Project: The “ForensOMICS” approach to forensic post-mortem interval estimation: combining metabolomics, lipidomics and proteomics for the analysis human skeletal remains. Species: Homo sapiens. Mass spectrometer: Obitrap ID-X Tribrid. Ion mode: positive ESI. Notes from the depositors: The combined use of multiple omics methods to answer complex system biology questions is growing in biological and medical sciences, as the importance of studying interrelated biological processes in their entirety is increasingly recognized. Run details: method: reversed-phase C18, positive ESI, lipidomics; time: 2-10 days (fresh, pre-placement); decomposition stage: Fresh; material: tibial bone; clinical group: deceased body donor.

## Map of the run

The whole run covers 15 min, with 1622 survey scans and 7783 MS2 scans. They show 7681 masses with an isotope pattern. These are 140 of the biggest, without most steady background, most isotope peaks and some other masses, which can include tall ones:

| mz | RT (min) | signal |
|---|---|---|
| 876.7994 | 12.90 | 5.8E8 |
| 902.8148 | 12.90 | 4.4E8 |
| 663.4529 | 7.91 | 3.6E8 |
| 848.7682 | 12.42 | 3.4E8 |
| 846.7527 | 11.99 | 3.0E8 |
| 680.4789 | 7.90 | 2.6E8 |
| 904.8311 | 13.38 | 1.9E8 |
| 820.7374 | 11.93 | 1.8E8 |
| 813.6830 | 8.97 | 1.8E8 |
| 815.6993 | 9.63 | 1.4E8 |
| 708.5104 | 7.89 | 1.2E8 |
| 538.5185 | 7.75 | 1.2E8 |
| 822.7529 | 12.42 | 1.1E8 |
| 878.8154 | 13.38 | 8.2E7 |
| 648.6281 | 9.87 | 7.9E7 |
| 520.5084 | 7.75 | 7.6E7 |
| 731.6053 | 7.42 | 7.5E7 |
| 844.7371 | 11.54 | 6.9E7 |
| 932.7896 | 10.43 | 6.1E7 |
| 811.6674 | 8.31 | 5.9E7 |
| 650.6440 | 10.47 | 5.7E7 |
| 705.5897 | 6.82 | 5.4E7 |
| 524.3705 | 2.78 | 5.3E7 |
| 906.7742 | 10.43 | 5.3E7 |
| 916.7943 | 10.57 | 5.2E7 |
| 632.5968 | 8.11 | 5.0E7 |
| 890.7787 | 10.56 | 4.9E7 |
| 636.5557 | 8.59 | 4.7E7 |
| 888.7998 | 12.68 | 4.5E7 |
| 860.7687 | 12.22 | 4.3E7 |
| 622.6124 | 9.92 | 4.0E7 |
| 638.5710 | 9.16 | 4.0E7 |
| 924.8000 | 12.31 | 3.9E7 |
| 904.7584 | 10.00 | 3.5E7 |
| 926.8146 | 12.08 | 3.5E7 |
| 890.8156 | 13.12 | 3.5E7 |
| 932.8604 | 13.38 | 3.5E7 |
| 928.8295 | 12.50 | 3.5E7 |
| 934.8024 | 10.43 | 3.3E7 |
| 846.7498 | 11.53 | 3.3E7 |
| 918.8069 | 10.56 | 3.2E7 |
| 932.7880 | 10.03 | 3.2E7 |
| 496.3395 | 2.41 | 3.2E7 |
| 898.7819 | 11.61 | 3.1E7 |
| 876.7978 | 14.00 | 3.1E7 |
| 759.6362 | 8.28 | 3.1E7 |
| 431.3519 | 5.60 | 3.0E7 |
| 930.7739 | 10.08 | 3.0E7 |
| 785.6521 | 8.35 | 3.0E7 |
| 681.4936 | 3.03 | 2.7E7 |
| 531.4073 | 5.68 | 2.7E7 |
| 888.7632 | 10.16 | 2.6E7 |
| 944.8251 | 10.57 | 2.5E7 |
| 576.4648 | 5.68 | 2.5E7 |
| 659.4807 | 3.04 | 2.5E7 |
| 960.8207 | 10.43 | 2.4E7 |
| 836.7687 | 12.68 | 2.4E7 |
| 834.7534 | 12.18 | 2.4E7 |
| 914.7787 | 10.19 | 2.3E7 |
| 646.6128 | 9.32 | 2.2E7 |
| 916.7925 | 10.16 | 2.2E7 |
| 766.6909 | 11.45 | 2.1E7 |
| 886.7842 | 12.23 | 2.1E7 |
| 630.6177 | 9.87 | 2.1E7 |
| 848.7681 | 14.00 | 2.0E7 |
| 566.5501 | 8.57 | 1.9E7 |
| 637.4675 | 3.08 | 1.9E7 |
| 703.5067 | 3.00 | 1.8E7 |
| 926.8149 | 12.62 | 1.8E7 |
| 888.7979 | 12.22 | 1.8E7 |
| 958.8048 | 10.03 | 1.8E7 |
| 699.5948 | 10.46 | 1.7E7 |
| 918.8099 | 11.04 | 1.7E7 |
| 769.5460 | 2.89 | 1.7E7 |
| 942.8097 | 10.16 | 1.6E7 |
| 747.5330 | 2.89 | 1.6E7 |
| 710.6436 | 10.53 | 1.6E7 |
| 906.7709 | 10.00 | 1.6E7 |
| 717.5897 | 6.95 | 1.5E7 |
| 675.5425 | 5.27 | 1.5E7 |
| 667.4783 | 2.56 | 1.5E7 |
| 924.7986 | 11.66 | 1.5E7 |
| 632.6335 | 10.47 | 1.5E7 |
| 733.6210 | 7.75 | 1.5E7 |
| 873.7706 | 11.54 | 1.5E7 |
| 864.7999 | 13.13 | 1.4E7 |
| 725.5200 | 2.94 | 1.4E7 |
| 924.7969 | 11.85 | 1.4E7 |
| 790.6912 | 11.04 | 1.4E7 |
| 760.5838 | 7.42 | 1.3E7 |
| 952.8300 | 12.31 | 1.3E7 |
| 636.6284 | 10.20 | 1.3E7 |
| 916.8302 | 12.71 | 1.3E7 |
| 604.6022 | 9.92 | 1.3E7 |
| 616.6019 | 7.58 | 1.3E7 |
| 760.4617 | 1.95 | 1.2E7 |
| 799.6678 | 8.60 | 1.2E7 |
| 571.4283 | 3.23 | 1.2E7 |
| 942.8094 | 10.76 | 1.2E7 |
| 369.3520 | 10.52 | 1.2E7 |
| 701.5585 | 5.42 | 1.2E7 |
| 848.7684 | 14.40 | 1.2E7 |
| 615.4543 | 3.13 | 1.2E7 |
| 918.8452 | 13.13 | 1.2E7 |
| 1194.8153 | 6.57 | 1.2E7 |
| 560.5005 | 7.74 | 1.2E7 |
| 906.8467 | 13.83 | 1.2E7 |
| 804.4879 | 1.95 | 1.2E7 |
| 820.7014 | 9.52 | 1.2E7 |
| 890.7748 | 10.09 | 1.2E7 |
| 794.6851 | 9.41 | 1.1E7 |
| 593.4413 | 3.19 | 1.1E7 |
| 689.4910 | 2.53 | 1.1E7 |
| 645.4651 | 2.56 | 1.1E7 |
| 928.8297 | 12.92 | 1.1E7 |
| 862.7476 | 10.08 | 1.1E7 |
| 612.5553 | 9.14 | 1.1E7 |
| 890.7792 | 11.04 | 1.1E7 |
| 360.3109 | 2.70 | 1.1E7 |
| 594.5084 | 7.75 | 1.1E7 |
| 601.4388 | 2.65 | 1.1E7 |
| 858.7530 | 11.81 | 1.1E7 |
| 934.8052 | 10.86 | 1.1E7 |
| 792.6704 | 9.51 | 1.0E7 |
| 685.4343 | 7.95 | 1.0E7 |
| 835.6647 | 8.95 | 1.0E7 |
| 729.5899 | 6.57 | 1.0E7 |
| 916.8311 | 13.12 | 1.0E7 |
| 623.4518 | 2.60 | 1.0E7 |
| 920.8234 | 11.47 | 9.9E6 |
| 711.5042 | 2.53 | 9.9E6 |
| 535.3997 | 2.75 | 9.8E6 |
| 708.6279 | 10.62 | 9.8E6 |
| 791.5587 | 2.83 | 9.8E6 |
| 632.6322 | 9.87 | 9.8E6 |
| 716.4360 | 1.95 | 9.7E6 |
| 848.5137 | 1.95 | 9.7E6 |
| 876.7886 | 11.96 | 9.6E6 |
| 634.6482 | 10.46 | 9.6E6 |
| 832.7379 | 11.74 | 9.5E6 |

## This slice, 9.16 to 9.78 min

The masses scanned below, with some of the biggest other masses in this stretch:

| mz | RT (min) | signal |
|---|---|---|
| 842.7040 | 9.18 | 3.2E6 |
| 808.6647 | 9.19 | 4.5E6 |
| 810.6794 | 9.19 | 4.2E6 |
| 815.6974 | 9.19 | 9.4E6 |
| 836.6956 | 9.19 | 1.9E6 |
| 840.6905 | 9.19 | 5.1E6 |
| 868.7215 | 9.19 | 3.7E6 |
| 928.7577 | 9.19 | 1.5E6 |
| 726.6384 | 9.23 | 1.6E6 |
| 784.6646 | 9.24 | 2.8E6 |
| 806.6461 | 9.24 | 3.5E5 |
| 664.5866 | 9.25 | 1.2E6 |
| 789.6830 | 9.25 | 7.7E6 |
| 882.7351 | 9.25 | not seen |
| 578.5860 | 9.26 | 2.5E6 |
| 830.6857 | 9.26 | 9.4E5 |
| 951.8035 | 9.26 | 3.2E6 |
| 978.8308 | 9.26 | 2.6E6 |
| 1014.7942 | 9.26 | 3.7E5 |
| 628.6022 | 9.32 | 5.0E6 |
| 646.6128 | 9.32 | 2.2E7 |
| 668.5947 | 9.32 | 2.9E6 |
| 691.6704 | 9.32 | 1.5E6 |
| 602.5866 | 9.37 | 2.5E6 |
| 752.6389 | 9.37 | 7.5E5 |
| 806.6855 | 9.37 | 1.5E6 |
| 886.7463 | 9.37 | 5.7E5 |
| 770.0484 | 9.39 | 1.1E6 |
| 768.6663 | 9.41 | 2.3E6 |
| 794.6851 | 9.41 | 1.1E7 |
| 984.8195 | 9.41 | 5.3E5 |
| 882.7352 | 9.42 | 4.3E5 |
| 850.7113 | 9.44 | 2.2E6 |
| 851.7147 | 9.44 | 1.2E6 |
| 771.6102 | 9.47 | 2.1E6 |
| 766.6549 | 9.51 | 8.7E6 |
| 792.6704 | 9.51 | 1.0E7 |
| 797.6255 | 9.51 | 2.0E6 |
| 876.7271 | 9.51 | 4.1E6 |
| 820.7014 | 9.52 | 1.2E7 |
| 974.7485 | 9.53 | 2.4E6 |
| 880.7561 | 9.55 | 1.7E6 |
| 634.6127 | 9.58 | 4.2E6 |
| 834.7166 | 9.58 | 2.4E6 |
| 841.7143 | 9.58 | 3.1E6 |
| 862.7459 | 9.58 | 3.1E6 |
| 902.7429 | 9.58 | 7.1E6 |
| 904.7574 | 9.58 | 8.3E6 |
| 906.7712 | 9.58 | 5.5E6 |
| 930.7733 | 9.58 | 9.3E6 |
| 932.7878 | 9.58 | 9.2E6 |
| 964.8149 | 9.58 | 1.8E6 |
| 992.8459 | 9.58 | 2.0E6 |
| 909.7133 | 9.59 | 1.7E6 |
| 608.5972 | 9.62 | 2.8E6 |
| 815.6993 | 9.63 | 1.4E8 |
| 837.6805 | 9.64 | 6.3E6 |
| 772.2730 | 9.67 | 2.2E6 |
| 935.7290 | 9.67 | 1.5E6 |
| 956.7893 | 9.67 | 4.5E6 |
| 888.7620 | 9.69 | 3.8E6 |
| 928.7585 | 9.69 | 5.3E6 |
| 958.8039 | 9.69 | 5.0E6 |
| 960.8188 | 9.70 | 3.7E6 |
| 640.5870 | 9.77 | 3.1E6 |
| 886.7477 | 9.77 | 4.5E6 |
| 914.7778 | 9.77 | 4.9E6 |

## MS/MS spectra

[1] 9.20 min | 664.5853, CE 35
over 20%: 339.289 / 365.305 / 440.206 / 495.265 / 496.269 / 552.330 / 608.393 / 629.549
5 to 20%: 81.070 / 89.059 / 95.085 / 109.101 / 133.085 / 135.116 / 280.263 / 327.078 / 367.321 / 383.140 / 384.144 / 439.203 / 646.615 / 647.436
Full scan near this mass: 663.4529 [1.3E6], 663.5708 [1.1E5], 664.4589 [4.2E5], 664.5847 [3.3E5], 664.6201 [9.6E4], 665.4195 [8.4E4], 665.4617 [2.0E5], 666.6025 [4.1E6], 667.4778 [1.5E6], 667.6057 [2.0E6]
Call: Likely formula C41H74O5 ([M+NH4]+, ion C41H78NO5+). The spectrum may be mixed.

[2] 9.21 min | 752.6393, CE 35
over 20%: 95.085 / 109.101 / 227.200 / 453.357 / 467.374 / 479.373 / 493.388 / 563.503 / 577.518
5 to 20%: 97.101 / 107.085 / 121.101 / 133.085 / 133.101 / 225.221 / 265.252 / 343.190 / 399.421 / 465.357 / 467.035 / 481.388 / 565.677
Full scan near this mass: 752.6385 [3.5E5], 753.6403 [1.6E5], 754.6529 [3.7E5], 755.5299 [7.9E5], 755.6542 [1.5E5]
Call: The ion is C45H86NO7+. Estimated probability 0.92.
Fragment ions: 95.085 C7H11+; 97.101 C7H13+; 107.085 C8H11+; 109.101 C8H13+; 121.101 C9H13+; 225.221 C15H29O+; 227.200 C14H27O2+; 265.252 C18H33O+; 343.190 C21H27O4+; 453.357 C27H49O5+; 465.357 C28H49O5+; 479.373 C29H51O5+; 481.388 C29H53O5+; 493.388 C30H53O5+; 563.503 C36H67O4+; 577.518 C37H69O4+

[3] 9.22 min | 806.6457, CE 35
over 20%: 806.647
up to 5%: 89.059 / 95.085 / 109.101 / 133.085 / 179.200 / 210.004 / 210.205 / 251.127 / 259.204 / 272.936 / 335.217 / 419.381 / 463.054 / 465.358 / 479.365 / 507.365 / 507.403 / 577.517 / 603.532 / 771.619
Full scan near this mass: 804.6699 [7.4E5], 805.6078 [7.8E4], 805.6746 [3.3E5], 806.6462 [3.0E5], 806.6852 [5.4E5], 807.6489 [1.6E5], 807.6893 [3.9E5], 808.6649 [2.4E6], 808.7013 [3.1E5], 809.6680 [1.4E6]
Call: Lipid HexCer 40:1;O2 (C46H89NO8, [M+Na]+); chains and positions are not fixed. Another ion of the same compound would help confirm this. Estimated probability 0.91.
Fragment ions: 95.085 C7H11+; 109.101 C8H13+; 251.127 C14H19O4+; 259.204 C18H27O+; 465.358 C28H49O5+; 507.365 C28H52NaO6+; 507.403 C31H55O5+; 806.647 C46H89NNaO8+ precursor

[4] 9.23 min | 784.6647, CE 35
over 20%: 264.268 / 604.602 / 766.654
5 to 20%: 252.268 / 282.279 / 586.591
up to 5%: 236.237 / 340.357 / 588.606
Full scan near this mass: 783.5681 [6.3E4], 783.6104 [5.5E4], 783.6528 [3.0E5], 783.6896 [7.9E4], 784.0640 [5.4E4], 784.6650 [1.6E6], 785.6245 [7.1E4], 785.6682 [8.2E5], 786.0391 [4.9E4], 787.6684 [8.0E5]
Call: Comes out with scan 3, and together they fit one molecule, C46H89NO8, as [M+Na]+ there and [M+H]+ here. The fragments point to hexosylceramide: HexCer 18:1;O2/22:0, C46H89NO8, [M+H]+. Double-bond positions are not determined.
Fragment ions: 252.268 C17H34N+; 264.268 C18H34N+; 282.279 C18H36NO+; 586.591 C40H76NO+; 604.602 C40H78NO2+; 766.654 C46H88NO7+ (loss of H2O)

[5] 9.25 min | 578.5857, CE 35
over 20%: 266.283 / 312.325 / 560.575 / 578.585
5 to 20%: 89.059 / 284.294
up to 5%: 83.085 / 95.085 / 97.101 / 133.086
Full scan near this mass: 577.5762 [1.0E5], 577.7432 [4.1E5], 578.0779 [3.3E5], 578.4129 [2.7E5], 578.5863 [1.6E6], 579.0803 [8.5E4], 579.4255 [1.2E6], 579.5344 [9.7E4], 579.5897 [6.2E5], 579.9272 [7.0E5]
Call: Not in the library, but it fragments like Cer 38:0;O2 offset by -18.0106 = -H2O. That gives C38H76NO2+. Probably water lost: an anhydro form, or an in-source dehydration ion of the same compound; the site is not known. The link is tentative.
Fragment ions: 95.085 C7H11+; 97.101 C7H13+; 266.283 C18H36N+; 284.294 C18H38NO+; 312.325 C20H42NO+; 560.575 C38H74NO+ (loss of H2O); 578.585 C38H76NO2+ precursor

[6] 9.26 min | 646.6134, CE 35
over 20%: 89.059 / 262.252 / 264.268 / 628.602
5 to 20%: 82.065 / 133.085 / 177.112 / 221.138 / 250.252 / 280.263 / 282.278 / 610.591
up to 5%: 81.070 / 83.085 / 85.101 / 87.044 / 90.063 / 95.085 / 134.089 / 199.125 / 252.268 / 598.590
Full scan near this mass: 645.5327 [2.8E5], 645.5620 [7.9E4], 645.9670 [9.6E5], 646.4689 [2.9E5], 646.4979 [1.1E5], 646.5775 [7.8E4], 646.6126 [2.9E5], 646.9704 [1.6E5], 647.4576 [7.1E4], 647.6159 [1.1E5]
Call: Lipid Cer 42:3;O2 (C42H79NO3, [M+H]+); chains and positions are not fixed. Estimated probability 0.96.
Fragment ions: 82.065 C5H8N+; 95.085 C7H11+; 250.252 C17H32N+; 252.268 C17H34N+; 262.252 C18H32N+; 264.268 C18H34N+; 280.263 C18H34NO+; 282.278 C18H36NO+; 598.590 C41H76NO+ (loss of CH4O2); 610.591 C42H76NO+ (loss of 2 H2O); 628.602 C42H78NO2+ (loss of H2O)

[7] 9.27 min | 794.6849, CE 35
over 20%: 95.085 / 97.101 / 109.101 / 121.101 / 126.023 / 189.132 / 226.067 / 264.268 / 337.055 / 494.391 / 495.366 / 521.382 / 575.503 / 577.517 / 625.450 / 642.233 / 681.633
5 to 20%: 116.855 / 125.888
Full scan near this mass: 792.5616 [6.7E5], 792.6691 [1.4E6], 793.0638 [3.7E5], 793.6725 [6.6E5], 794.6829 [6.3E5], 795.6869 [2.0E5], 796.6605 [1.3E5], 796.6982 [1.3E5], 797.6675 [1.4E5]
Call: Best ion formula, uncertain: C48H92NO7+. This scan alone may not settle the call.

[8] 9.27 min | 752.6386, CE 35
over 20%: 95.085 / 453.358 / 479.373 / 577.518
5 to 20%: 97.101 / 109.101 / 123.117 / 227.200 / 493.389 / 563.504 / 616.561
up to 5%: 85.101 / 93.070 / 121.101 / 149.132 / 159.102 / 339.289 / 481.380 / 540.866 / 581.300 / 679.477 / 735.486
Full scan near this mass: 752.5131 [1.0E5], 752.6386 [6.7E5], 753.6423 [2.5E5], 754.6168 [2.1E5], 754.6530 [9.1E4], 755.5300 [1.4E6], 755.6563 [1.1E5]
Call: Best ion formula, uncertain: C45H86NO7+.
Fragment ions: 95.085 C7H11+; 97.101 C7H13+; 109.101 C8H13+; 123.117 C9H15+; 159.102 C8H15O3+; 227.200 C14H27O2+; 453.358 C27H49O5+; 479.373 C29H51O5+; 563.504 C36H67O4+; 577.518 C37H69O4+

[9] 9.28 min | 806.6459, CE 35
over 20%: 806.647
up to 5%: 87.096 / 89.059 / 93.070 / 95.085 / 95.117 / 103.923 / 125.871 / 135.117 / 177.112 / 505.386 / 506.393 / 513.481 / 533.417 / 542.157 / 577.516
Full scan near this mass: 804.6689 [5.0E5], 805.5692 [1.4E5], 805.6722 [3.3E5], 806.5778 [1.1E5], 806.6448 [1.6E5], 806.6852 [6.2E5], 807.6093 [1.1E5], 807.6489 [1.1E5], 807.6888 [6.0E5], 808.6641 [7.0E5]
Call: Probably HexCer 40:1;O2, C46H89NO8, as [M+Na]+. Another ion of the same compound would help confirm this. Estimated probability 0.89. The spectrum may be mixed.
Fragment ions: 93.070 C7H9+; 95.085 C7H11+; 135.117 C10H15+; 505.386 C29H54NaO5+; 533.417 C31H58NaO5+; 806.647 C46H89NNaO8+ precursor

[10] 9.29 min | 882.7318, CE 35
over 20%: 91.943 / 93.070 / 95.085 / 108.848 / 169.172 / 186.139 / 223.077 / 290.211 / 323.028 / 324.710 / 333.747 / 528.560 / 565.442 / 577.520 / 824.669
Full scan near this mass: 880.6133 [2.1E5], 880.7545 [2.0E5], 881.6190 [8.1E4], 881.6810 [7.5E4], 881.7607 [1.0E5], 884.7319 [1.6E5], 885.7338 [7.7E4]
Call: Low-mass fragments fit 95.085 C7H11+, 93.070 C7H9+.

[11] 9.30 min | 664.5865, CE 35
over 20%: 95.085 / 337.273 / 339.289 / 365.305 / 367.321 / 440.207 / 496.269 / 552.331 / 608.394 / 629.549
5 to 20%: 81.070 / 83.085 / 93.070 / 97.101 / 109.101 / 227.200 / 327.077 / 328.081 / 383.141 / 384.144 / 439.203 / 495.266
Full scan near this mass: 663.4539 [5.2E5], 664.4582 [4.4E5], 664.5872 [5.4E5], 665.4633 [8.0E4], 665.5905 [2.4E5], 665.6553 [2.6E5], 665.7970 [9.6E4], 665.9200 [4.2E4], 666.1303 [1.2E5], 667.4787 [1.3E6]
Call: Lipid: DG 38:3 (C41H74O5, [M+NH4]+). Sum composition; the individual chains are not resolved.
Fragment ions: 81.070 C6H9+; 83.085 C6H11+; 93.070 C7H9+; 95.085 C7H11+; 97.101 C7H13+; 109.101 C8H13+; 227.200 C14H27O2+; 337.273 C21H37O3+; 339.289 C21H39O3+; 365.305 C23H41O3+; 367.321 C23H43O3+; 629.549 C41H73O4+ (loss of H2O + NH3)

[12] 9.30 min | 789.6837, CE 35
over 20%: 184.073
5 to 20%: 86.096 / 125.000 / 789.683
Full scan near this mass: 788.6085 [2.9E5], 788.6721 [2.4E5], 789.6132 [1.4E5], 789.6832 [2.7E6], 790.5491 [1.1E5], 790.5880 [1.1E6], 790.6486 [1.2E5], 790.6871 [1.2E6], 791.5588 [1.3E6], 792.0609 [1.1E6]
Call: Likely formula C45H93N2O6P ([M+H]+, ion C45H94N2O6P+). Estimated probability 0.97.
Fragment ions: 86.096 C5H12N+; 125.000 C2H6O4P+; 184.073 C5H15NO4P+; 789.683 C45H94N2O6P+ precursor

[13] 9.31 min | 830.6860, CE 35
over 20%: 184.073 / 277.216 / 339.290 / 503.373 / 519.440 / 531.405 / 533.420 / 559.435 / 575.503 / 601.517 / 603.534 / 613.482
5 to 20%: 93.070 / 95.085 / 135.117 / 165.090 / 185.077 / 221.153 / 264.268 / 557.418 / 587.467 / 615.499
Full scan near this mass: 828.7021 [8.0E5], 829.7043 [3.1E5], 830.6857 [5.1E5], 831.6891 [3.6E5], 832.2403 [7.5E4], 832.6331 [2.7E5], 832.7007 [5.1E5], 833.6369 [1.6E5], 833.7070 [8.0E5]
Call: Low-mass fragments fit 135.117 C10H15+, 95.085 C7H11+, 93.070 C7H9+.

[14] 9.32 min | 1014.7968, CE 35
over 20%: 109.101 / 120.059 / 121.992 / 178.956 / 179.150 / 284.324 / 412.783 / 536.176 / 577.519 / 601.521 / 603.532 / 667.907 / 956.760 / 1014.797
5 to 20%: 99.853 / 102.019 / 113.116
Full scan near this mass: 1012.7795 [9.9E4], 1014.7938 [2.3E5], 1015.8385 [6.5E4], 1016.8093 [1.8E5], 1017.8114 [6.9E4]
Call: Low-mass fragments fit 109.101 C8H13+, 102.019 C3H4NO3+.

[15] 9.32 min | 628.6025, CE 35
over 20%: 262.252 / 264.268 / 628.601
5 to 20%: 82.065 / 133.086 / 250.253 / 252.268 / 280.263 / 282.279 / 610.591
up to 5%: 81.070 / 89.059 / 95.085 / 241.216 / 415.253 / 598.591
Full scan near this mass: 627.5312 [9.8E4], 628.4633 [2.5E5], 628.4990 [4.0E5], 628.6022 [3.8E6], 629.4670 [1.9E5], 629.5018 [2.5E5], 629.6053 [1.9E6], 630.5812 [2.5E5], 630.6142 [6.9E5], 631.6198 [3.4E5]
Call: Comes out with scan 6, and the two masses fit one molecule, C42H79NO3, as [M+H]+ there and [M+H-H2O]+ here. That would make the ion C42H78NO2+.
Fragment ions: 82.065 C5H8N+; 250.253 C17H32N+; 252.268 C17H34N+; 262.252 C18H32N+; 264.268 C18H34N+; 280.263 C18H34NO+; 282.279 C18H36NO+; 610.591 C42H76NO+ (loss of H2O); 628.601 C42H78NO2+ precursor

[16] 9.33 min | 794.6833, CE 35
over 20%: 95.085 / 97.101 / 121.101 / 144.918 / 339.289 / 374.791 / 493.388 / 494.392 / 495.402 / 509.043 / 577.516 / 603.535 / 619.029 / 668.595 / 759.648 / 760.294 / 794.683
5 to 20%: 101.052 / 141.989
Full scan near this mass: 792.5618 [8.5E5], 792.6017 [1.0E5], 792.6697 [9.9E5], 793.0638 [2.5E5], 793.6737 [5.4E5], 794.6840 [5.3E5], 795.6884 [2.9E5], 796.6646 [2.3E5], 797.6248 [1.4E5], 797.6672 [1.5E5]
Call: Best ion formula, uncertain: C48H92NO7+.
Fragment ions: 95.085 C7H11+; 97.101 C7H13+; 121.101 C9H13+; 339.289 C21H39O3+; 493.388 C30H53O5+; 495.402 C30H55O5+; 577.516 C37H69O4+; 603.535 C39H71O4+; 759.648 C48H87O6+ (loss of H2O + NH3); 794.683 C48H92NO7+ precursor

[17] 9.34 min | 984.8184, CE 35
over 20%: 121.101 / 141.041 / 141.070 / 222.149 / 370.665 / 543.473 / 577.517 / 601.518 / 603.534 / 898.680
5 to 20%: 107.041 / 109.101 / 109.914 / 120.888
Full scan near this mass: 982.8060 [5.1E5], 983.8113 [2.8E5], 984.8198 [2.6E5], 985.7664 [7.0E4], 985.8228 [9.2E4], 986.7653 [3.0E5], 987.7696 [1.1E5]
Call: Low-mass fragments fit 141.070 C11H9+, 121.101 C9H13+, 109.101 C8H13+.

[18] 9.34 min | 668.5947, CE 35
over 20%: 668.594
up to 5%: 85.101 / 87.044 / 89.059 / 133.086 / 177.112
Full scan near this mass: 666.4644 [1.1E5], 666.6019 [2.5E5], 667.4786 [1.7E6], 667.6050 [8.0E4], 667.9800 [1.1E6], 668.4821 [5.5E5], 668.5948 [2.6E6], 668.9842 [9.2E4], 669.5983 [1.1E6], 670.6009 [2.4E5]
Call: Comes out with scan 6, and the two masses fit one molecule, C42H79NO3, as [M+H]+ there and [M+Na]+ here. Lipid Cer 42:3;O2 (C42H79NO3, [M+Na]+); chains and positions are not fixed. Another ion of the same compound would help confirm this. Estimated probability 0.92.
Fragment ions: 85.101 C6H13+; 87.044 C4H7O2+; 668.594 C42H79NNaO3+ precursor

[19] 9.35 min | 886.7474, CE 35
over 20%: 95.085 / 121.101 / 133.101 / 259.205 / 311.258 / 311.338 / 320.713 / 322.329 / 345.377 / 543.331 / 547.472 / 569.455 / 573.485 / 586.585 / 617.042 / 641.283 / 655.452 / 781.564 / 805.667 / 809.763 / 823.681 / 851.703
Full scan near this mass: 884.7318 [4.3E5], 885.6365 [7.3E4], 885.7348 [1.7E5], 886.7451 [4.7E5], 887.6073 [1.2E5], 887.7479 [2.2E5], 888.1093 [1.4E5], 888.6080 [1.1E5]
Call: Best ion formula, uncertain: C55H100NO7+. Estimated probability 0.56.
Fragment ions: 95.085 C7H11+; 121.101 C9H13+; 259.205 C18H27O+; 311.258 C19H35O3+; 547.472 C35H63O4+; 569.455 C37H61O4+; 573.485 C37H65O4+; 805.667 C53H89O5+; 823.681 C53H91O6+

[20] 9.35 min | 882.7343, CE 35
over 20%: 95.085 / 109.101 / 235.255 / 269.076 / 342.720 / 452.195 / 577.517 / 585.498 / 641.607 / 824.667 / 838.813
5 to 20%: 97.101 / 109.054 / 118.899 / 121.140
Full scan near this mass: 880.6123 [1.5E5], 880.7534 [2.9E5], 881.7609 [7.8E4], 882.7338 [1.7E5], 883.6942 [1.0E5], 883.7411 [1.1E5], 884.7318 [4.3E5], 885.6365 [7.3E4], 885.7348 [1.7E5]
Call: Low-mass fragments fit 109.101 C8H13+, 97.101 C7H13+, 95.085 C7H11+.

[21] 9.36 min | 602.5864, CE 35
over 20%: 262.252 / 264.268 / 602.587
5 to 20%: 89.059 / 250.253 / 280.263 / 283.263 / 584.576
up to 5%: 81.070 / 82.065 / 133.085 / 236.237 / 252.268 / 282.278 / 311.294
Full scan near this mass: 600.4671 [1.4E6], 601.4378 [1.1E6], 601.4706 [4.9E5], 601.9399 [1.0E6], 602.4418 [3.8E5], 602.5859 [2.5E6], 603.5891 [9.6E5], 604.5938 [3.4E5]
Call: The ion is C40H76NO2+. Estimated probability 0.99.
Fragment ions: 82.065 C5H8N+; 236.237 C16H30N+; 250.253 C17H32N+; 262.252 C18H32N+; 264.268 C18H34N+; 280.263 C18H34NO+; 283.263 C18H35O2+; 584.576 C40H74NO+ (loss of H2O); 602.587 C40H76NO2+ precursor

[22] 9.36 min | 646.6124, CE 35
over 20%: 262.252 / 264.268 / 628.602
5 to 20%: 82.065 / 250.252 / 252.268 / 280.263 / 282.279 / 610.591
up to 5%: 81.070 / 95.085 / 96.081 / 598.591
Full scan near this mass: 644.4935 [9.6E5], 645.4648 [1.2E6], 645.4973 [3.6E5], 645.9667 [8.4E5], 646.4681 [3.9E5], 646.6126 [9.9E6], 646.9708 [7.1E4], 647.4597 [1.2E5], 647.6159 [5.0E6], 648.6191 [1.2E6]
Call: [M+H]+ of Cer 42:3;O2, C42H79NO3 (rule-based lipid annotation).
Fragment ions: 82.065 C5H8N+; 250.252 C17H32N+; 252.268 C17H34N+; 262.252 C18H32N+; 264.268 C18H34N+; 280.263 C18H34NO+; 282.279 C18H36NO+; 610.591 C42H76NO+ (loss of 2 H2O); 628.602 C42H78NO2+ (loss of H2O)

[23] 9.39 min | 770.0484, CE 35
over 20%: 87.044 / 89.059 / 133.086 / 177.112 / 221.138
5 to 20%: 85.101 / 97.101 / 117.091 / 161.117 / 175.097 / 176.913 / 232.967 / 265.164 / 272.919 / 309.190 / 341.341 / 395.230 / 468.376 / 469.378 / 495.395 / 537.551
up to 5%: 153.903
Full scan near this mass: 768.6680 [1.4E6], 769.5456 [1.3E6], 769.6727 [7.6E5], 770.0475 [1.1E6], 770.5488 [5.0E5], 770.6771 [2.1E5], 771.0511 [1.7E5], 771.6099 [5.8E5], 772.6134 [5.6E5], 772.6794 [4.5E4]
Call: Low-mass fragments fit 161.117 C8H17O3+, 117.091 C6H13O2+, 97.101 C7H13+, 89.059 C4H9O2+, 87.044 C4H7O2+, 85.101 C6H13+. Commonly read as 89.059 (polyethylene glycol unit), though other structures fit. The spectrum may be mixed.

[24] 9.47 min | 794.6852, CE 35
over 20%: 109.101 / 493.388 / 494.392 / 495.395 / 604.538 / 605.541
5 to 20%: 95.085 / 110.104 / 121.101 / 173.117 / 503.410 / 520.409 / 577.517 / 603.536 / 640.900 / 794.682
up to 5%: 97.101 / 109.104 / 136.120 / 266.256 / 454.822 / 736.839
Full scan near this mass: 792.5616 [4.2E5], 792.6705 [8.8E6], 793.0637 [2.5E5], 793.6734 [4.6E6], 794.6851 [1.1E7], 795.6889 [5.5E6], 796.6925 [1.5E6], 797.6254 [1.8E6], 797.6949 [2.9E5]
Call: Best ion formula, uncertain: C48H92NO7+.

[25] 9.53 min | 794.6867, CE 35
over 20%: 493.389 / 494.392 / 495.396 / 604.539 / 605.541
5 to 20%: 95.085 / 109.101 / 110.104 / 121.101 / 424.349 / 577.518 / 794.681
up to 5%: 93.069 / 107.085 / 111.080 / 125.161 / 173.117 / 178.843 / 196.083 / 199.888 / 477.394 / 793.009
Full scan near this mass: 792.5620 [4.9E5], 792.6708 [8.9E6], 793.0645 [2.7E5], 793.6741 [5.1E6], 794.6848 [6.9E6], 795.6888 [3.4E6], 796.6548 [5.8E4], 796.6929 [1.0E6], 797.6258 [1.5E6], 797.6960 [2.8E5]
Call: Best ion formula, uncertain: C48H92NO7+.

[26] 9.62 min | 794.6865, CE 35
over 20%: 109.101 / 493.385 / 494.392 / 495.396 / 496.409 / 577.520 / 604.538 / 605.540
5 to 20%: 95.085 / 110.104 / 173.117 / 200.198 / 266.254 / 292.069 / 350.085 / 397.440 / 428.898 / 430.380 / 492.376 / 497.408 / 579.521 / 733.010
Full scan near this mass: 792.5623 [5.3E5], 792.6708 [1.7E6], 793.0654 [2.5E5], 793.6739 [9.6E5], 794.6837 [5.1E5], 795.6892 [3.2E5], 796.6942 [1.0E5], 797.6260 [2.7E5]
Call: Best ion formula, uncertain: C48H92NO7+.

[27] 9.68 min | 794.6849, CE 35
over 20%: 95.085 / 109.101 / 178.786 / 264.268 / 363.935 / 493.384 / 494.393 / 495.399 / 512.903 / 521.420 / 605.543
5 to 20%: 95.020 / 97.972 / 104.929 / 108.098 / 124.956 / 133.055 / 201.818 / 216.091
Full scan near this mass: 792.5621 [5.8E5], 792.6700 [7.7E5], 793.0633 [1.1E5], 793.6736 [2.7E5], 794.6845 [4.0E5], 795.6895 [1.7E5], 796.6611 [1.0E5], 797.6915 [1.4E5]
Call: Best ion formula, uncertain: C48H92NO7+.

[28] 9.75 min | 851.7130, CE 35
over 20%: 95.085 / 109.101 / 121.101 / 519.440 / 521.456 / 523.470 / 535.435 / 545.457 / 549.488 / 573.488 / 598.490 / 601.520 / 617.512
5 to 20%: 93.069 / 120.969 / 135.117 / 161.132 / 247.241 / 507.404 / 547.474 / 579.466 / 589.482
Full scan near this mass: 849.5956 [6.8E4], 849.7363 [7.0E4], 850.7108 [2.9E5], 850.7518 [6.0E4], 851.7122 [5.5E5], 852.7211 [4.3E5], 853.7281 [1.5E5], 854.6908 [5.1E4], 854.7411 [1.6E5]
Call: Best ion formula, uncertain: C55H95O6+. Estimated probability 0.59.
Fragment ions: 93.069 C7H9+; 95.085 C7H11+; 109.101 C8H13+; 121.101 C9H13+; 135.117 C10H15+; 161.132 C12H17+; 247.241 C18H31+; 507.404 C31H55O5+; 519.440 C33H59O4+; 521.456 C33H61O4+; 523.470 C33H63O4+; 535.435 C33H59O5+; 545.457 C35H61O4+; 549.488 C35H65O4+; 573.488 C37H65O4+; 589.482 C37H65O5+; 617.512 C39H69O5+

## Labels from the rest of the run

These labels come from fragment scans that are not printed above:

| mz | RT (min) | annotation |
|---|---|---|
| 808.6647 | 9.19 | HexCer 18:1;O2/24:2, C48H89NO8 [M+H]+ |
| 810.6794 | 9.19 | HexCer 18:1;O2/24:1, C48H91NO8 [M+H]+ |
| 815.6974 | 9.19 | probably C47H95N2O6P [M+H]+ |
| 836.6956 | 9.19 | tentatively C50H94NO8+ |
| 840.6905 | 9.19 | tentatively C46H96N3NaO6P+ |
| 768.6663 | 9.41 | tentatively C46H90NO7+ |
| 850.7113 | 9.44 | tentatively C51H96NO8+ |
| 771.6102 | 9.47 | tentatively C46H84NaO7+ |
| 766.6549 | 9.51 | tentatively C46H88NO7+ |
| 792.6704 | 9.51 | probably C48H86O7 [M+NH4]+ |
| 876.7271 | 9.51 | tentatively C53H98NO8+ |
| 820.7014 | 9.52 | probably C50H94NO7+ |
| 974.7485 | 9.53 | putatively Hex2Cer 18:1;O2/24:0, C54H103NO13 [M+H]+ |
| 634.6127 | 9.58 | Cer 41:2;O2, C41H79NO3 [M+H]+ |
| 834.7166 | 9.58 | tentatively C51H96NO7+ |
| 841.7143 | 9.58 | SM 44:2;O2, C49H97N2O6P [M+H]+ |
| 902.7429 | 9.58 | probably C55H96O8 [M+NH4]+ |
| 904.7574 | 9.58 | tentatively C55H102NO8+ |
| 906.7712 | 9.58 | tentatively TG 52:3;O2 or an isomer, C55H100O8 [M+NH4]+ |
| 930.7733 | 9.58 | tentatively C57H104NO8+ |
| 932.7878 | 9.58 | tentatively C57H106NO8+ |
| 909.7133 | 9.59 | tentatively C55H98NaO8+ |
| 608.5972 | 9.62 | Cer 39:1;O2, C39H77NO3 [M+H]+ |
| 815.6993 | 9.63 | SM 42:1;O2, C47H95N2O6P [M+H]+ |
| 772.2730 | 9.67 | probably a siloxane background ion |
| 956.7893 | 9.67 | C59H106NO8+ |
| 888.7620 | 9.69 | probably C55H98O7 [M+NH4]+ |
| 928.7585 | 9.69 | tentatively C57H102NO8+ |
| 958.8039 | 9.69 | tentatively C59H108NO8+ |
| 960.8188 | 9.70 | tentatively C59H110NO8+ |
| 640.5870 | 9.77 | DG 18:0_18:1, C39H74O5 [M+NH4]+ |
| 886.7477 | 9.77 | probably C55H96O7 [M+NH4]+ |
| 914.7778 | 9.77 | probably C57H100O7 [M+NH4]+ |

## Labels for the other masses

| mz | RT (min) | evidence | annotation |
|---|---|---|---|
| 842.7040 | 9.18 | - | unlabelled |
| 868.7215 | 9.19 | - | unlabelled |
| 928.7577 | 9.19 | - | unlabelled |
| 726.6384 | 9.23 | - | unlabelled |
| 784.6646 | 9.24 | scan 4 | HexCer 18:1;O2/22:0, C46H89NO8 [M+H]+ |
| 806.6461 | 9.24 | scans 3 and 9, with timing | probably [M+Na]+ of the molecule that gives 784.6646 (HexCer 18:1;O2/22:0) |
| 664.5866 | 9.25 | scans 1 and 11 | DG 38:3, C41H74O5 [M+NH4]+ |
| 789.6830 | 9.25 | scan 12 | probably C45H93N2O6P [M+H]+ |
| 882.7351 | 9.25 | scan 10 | unlabelled |
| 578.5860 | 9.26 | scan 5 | C38H76NO2+ |
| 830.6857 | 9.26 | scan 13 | unlabelled |
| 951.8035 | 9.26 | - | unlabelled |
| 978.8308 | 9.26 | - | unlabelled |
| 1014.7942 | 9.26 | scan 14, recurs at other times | unlabelled (perhaps background, or a peak's tail) |
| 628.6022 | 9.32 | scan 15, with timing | probably [M+H-H2O]+ of the molecule that gives 646.6128 (Cer 42:3;O2) |
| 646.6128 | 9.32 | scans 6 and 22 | Cer 42:3;O2, C42H79NO3 [M+H]+ |
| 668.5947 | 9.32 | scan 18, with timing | probably [M+Na]+ of the molecule that gives 646.6128 (Cer 42:3;O2) |
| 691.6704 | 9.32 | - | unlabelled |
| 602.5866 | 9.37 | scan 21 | C40H76NO2+ |
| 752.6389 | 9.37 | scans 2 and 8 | C45H86NO7+ |
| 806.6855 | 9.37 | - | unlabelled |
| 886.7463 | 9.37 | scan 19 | tentatively C55H100NO7+ |
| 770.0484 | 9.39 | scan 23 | unlabelled |
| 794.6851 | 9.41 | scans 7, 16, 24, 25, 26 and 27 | tentatively C48H92NO7+ |
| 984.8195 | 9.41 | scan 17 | unlabelled |
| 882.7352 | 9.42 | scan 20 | unlabelled |
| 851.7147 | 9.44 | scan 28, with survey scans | probably an isotope peak of 850.7113, and not the ion that its scan alone suggests |
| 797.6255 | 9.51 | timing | probably [M+Na]+ of the molecule that gives 792.6704 (C48H86O7) |
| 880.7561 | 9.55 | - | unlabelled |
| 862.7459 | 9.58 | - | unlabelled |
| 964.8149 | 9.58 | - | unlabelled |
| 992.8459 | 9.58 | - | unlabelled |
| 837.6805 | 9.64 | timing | probably [M+Na]+ of the molecule that gives 815.6993 (SM 42:1;O2) |
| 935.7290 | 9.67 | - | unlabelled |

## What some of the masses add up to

- At 9.24 min, 2 masses probably come from one molecule, HexCer 18:1;O2/22:0 (C46H89NO8): 784.6646 [M+H]+ and 806.6461 [M+Na]+.
- At 9.32 min, 3 masses probably come from one molecule, Cer 42:3;O2 (C42H79NO3): 646.6128 [M+H]+, 668.5947 [M+Na]+ and 628.6022 [M+H-H2O]+.
- At 9.51 min, 2 masses probably come from one molecule, C48H86O7: 792.6704 [M+NH4]+ and 797.6255 [M+Na]+.
- At 9.63 min, 2 masses probably come from one molecule, SM 42:1;O2 (C47H95N2O6P): 815.6993 [M+H]+ and 837.6805 [M+Na]+.